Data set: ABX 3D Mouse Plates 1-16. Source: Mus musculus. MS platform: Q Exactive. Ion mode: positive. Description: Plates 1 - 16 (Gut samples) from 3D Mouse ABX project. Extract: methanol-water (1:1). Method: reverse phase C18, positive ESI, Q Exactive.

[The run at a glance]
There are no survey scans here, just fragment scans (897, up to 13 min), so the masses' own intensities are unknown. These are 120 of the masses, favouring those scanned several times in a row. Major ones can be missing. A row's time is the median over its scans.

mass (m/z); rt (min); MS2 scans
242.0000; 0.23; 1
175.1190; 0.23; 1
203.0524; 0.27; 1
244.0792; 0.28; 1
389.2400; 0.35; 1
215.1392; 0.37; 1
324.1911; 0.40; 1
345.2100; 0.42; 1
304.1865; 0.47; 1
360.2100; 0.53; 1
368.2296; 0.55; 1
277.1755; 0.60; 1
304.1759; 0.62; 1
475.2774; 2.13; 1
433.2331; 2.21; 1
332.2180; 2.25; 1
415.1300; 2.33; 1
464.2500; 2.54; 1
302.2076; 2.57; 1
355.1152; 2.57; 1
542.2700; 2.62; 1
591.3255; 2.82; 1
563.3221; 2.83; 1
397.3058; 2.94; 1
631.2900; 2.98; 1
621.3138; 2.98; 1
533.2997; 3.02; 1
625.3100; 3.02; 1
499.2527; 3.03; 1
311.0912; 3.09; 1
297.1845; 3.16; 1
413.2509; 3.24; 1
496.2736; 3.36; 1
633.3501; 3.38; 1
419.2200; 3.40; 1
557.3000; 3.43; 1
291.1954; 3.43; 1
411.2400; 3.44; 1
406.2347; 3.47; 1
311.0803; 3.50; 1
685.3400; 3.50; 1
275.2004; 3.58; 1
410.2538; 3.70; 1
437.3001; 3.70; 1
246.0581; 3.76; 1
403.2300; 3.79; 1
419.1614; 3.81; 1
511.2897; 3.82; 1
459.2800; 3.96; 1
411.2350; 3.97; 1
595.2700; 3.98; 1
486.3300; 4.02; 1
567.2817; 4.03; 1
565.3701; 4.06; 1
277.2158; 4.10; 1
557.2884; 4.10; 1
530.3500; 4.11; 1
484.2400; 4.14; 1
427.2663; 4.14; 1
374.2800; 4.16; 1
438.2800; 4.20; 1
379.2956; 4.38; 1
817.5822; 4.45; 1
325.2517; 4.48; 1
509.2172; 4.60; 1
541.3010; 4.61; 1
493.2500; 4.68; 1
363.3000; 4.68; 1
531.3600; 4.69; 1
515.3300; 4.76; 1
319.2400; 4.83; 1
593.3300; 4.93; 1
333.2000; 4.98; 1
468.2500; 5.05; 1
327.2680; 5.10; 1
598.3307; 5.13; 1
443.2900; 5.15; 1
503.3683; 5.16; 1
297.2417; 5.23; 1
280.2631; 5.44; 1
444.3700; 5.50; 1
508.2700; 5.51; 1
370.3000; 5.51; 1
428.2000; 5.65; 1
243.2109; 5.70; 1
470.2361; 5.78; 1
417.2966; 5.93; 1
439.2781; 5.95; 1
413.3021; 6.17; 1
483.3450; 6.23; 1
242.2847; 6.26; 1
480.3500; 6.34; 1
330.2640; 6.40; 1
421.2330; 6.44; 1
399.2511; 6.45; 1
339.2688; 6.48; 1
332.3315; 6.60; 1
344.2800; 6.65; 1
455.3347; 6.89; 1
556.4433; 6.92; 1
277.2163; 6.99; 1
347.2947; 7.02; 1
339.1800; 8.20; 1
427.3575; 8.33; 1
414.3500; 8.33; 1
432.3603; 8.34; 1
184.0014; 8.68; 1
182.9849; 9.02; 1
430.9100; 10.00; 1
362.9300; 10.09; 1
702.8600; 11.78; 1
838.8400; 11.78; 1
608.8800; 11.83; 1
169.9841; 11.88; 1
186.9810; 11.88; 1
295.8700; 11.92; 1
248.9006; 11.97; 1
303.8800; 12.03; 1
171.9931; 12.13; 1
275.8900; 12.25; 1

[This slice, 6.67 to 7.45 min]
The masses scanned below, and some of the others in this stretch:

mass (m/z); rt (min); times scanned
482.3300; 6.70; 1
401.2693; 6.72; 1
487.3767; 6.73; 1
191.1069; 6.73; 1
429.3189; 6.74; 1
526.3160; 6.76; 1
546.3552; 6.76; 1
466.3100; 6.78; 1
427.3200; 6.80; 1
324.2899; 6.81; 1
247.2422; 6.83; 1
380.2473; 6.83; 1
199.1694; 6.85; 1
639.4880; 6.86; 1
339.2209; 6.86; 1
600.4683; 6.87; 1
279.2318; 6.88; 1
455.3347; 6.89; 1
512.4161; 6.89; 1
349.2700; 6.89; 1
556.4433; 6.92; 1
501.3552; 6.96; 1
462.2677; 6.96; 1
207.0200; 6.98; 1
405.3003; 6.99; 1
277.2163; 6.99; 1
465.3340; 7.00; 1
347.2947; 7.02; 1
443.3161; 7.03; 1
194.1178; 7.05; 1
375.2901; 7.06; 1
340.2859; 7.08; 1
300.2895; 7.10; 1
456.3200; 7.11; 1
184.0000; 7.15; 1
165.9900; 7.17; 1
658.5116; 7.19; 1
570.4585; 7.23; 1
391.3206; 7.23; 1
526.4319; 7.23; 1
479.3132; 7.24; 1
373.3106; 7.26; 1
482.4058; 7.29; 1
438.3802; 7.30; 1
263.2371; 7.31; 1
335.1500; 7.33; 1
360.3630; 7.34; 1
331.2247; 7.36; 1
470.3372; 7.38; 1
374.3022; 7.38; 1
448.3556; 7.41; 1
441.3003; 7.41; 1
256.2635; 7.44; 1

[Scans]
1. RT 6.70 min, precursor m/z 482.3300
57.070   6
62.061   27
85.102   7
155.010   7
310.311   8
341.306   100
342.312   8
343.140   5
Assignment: Ion formula probably C27H48NO4S+. The call may need more than this one scan. (p = 0.64).
Structure candidates for C27H47NO4S [M+H]+, most likely first:
  CC(CCC(=O)NCCS(C)=O)C1CCC2C3C(O)CC4CC(O)CCC4(C)C3CCC12C: 12%
  CC(CCC(=O)NCCS(C)=O)C1CCC2C3CCC4CC(O)CCC4(C)C3CC(O)C12C: 8%
  none of these: 80%

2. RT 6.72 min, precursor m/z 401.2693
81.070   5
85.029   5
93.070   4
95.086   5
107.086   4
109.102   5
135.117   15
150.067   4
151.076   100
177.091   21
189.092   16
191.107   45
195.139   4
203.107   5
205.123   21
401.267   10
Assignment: [M+H]+ of C25H36O4; a weak lead is 11'-carboxy-gamma-tocotrienol, CC(=CCCC1(C)CCc2cc(O)c(C)c(C)c2O1)CCC=C(C)CCC(=O)O or something close to it. (p = 0.52).
Structure candidates for C25H36O4 [M+H]+, most likely first:
  11'-carboxy-gamma-tocotrienol, CC(=CCCC1(C)CCc2cc(O)c(C)c(C)c2O1)CCC=C(C)CCC(=O)O: 49%
  none of these: 51%

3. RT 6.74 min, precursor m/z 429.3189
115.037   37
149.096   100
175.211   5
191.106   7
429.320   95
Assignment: Assigned product ions: 149.096 C10H13O+, 115.037 C3H8NaO3+. Likely formula C22H46O6 ([M+Na]+, ion C22H46NaO6+). (p = 0.72)

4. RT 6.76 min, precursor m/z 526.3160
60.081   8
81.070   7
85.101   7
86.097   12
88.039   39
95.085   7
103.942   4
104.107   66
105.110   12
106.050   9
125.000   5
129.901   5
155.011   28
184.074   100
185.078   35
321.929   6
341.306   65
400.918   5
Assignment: A weak lead: LPS 18:0, C24H48NO9P, [M+H]+. (p = 0.65)

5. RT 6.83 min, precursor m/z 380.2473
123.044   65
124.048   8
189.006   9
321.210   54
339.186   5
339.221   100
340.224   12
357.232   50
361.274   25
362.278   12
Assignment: By mass alone: 123.044 C7H7O2+. Candidate ion formulas, none certain: C18H38NO5S+ 0.17. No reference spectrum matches.

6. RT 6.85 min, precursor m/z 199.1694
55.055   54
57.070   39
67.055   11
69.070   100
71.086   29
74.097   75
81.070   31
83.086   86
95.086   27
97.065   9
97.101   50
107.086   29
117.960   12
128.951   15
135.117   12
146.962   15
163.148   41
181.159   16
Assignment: Assigned product ions: 163.148 C12H19+, 97.101 C7H13+, 83.086 C6H11+, 69.070 C5H9+, 57.070 C4H9+, 55.055 C4H7+. Ion formula C12H23O2+; adduct and structure open. (p = 1.00)

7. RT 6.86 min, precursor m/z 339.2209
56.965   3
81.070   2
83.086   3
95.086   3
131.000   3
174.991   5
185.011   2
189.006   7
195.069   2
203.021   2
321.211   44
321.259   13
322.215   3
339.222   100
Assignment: Losses from the precursor: H2O to 321.211. By mass alone: 95.086 C7H11+, 83.086 C6H11+, 81.070 C6H9+. No confident formula. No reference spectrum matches.

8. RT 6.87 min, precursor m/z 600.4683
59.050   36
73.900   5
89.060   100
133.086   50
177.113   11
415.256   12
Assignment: Assigned ions: 415.256 C18H39O10+, 177.113 C8H17O4+, 133.086 C6H13O3+, 89.060 C4H9O2+, 59.050 C3H7O+. [M+NH4]+ of C30H62O10; probably Polidocanol, CCCCCCCCCCCCOCCOCCOCCOCCOCCOCCOCCOCCOCCO or a near isomer. (p = 0.85) Class: Organooxygen compounds.

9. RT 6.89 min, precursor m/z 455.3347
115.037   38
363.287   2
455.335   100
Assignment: Likely formula C24H48O6 ([M+Na]+, ion C24H48NaO6+). (p = 1.00)

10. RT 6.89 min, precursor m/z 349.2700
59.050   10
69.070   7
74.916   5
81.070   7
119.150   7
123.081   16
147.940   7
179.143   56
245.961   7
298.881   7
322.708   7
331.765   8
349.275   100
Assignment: By mass alone: 123.081 C8H11O+, 81.070 C6H9+, 69.070 C5H9+, 59.050 C3H7O+. Candidate ion formulas, none certain: C17H37N2O5+ 0.18. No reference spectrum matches.

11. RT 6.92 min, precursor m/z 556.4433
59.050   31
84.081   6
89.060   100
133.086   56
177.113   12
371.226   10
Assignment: Fragment formulas: 177.113 C8H17O4+, 133.086 C6H13O3+, 89.060 C4H9O2+, 59.050 C3H7O+. [M+NH4]+ of C28H58O9; probably Octaethylene glycol monododecyl ether, CCCCCCCCCCCCOCCOCCOCCOCCOCCOCCOCCOCCO or a near isomer. (p = 0.73)

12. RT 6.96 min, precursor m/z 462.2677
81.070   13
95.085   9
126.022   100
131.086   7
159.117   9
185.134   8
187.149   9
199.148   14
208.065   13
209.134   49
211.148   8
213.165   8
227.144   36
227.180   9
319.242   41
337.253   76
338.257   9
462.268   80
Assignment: Ion formula probably C26H40NO4S+. (p = 0.64)

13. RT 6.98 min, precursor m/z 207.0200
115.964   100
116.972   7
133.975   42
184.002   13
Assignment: Likely inorganic or metal-containing ion. This scan alone may not settle the call. (p = 0.78)

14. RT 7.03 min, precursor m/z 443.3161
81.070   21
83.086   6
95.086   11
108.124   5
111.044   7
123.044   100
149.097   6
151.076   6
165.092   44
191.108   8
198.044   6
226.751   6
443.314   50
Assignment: By mass alone: 151.076 C9H11O2+, 123.044 C7H7O2+, 95.086 C7H11+, 83.086 C6H11+, 81.070 C6H9+. No confident formula. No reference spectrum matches.

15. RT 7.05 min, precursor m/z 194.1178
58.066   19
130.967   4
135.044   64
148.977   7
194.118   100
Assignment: Losses from the precursor: C3H9N to 135.044. [M]+ of C11H16NO2; best candidate, uncertain: (4-carboxyphenyl)methyl-trimethylazanium, C[N+](C)(C)Cc1ccc(C(=O)O)cc1. (p = 0.57).
Structure candidates for C11H16NO2 [M]+, most likely first:
  (4-carboxyphenyl)methyl-trimethylazanium, C[N+](C)(C)Cc1ccc(C(=O)O)cc1: 57%
  (3-carboxyphenyl)methyl-trimethylazanium, C[N+](C)(C)Cc1cccc(C(=O)O)c1: 6%
  none of these: 37%

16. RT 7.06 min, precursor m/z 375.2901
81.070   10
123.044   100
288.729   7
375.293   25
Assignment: Assigned product ions: 123.044 C7H7O2+, 81.070 C6H9+. Ion formula probably C24H39O3+. (p = 0.80).
Structure candidates for C24H38O3 [M+H]+, most likely first:
  1-(3,4-dihydroxyphenyl)octadec-13-en-5-one, CCCCC=CCCCCCCCC(=O)CCCCc1ccc(O)c(O)c1: 36%
  none of these: 64%

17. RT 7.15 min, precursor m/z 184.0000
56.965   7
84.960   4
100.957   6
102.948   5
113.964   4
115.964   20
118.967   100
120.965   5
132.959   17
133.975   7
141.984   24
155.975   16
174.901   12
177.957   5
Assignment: Likely inorganic or metal-containing ion. (p = 0.80)

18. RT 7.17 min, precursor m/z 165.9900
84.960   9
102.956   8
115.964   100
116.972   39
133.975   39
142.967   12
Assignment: Likely inorganic or metal-containing ion. (p = 0.80)

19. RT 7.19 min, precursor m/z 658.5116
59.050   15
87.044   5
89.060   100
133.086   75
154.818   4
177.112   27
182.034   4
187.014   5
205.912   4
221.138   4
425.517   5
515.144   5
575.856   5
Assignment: Fragment formulas: 177.112 C8H17O4+, 133.086 C6H13O3+, 89.060 C4H9O2+. Likely formula C33H68O11 ([M+NH4]+, ion C33H72NO11+). (p = 0.76). Class: Organooxygen compounds.
Structure candidates for C33H68O11 [M+NH4]+, most likely first:
  C13-Alcohol-10-ethoxylate, CCCCCCCCCCCCCOCCOCCOCCOCCOCCOCCOCCOCCOCCOCCO: 23%
  CCCCCCCCCCCC(C)OCCOCCOCCOCCOCCOCCOCCOCCOCCOCCO: 20%
  CC(C)CCCCCCCCCCOCCOCCOCCOCCOCCOCCOCCOCCOCCOCCO: 5%
  none of these: 52%

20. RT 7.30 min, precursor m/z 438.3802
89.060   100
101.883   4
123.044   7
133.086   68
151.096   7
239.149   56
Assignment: Assigned ions: 239.149 C10H23O6+, 151.096 C6H15O4+, 123.044 C7H7O2+. Likely formula C23H48O6 ([M+NH4]+, ion C23H52NO6+). (p = 0.89). Class: Organooxygen compounds.
Structure candidates for C23H48O6 [M+NH4]+, most likely first:
  2-[2-[2-[2-(2-tridecoxyethoxy)ethoxy]ethoxy]ethoxy]ethanol, CCCCCCCCCCCCCOCCOCCOCCOCCOCCO: 13%
  CCCCCCCCCCCC(C)OCCOCCOCCOCCOCCO (in silico): 8%
  CCCCCCCC(CCCCC)OCCOCCOCCOCCOCCO: 3%
  none of these: 76%

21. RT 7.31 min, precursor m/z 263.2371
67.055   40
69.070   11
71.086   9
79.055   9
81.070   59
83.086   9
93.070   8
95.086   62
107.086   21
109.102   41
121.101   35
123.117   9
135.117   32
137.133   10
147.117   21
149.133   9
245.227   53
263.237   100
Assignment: Losses from the precursor: H2O to 245.227. Ion formula C18H31O+; adduct and structure open. (p = 1.00) Class: Fatty Acyls.

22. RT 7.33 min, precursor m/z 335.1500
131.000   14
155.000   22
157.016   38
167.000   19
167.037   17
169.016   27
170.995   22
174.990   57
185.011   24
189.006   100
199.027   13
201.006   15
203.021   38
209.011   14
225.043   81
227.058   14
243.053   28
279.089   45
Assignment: Probably not a sample metabolite as such: nickel adduct ion, NiC16H27N3O+. (p = 0.84)

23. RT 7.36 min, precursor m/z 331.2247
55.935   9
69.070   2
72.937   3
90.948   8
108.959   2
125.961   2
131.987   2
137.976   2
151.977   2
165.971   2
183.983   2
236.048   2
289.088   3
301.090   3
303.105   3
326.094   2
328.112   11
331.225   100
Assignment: By mass alone: 69.070 C5H9+. No confident formula. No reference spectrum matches.

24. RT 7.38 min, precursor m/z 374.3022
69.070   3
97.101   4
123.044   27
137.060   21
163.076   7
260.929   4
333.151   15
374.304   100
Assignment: Ion formula probably C22H41NNaO2+. This ion alone may not settle the call. (p = 0.79)

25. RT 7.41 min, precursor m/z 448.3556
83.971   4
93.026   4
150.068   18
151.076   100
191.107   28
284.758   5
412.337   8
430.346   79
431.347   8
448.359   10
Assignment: Losses from the precursor: H2O to 430.346. Candidate ion formulas, none certain: C24H51NO4P+ 0.39. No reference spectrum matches.

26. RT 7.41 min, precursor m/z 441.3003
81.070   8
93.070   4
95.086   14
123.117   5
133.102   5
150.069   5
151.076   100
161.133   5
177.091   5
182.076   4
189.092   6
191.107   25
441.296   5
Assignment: Peaks explained: 191.107 C12H15O2+, 151.076 C9H11O2+. [M+H]+ of C28H40O4; a weak lead is 13'-carboxy-gamma-tocotrienol, CC(=CCCC(C)=CCCC1(C)CCc2cc(O)c(C)c(C)c2O1)CCC=C(C)C(=O)O or something close to it. (p = 0.52). Class: Prenol lipids.
Structure candidates for C28H40O4 [M+H]+, most likely first:
  13'-carboxy-gamma-tocotrienol, CC(=CCCC(C)=CCCC1(C)CCc2cc(O)c(C)c(C)c2O1)CCC=C(C)C(=O)O: 41%
  CC(=CCCC(C)=CCCC1(C)CCc2c(C)c(O)cc(C)c2O1)CCC=C(C)C(=O)O: 5%
  none of these: 54%

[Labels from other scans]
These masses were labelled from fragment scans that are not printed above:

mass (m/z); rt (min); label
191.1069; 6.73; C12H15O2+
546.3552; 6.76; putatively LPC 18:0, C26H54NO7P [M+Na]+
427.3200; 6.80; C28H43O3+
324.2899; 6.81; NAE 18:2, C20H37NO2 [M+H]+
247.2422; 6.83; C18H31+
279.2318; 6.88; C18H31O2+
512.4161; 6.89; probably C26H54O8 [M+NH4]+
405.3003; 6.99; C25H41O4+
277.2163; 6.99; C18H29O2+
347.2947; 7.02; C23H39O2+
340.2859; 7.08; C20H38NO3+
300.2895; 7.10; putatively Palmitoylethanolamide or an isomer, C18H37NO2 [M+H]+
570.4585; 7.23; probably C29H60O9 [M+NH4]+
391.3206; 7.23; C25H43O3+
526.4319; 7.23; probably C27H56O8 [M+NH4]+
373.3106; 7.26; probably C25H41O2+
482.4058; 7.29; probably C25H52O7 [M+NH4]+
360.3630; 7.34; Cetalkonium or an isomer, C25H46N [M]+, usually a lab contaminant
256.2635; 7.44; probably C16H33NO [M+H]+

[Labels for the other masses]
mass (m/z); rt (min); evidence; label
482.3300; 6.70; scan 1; tentatively C27H48NO4S+
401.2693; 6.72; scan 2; tentatively 11'-carboxy-gamma-tocotrienol or an isomer, C25H36O4 [M+H]+
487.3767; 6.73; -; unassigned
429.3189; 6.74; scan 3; probably C22H46O6 [M+Na]+
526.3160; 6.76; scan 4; tentatively LPS 18:0, C24H48NO9P [M+H]+
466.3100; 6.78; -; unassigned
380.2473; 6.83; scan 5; unassigned
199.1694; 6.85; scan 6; C12H23O2+
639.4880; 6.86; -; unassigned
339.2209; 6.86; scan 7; unassigned
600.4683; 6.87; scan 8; likely Polidocanol or an isomer, C30H62O10 [M+NH4]+, usually a lab contaminant
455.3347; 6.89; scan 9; probably C24H48O6 [M+Na]+
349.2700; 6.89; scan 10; unassigned
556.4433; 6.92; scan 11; likely Octaethylene glycol monododecyl ether or an isomer, C28H58O9 [M+NH4]+, usually a lab contaminant
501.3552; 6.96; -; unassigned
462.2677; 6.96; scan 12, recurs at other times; tentatively C26H40NO4S+ (perhaps background, or a peak's tail)
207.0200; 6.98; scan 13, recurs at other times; probably an inorganic or metal-containing ion (perhaps background, or a peak's tail)
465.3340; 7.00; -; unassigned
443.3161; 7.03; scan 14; unassigned
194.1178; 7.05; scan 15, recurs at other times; tentatively (4-carboxyphenyl)methyl-trimethylazanium, C11H16NO2 [M]+, usually a lab contaminant (perhaps background, or a peak's tail)
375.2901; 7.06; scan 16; tentatively C24H39O3+
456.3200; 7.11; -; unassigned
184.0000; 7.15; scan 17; probably an inorganic or metal-containing ion
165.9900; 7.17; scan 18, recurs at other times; probably an inorganic or metal-containing ion (perhaps background, or a peak's tail)
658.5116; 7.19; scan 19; probably C33H68O11 [M+NH4]+
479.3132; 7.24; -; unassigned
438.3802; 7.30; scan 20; probably C23H48O6 [M+NH4]+
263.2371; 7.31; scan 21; C18H31O+
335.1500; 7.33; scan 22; probably a nickel adduct ion
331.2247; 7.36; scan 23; unassigned
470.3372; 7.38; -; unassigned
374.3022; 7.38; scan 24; tentatively C22H41NNaO2+
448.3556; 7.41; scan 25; unassigned
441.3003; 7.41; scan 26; tentatively 13'-carboxy-gamma-tocotrienol or an isomer, C28H40O4 [M+H]+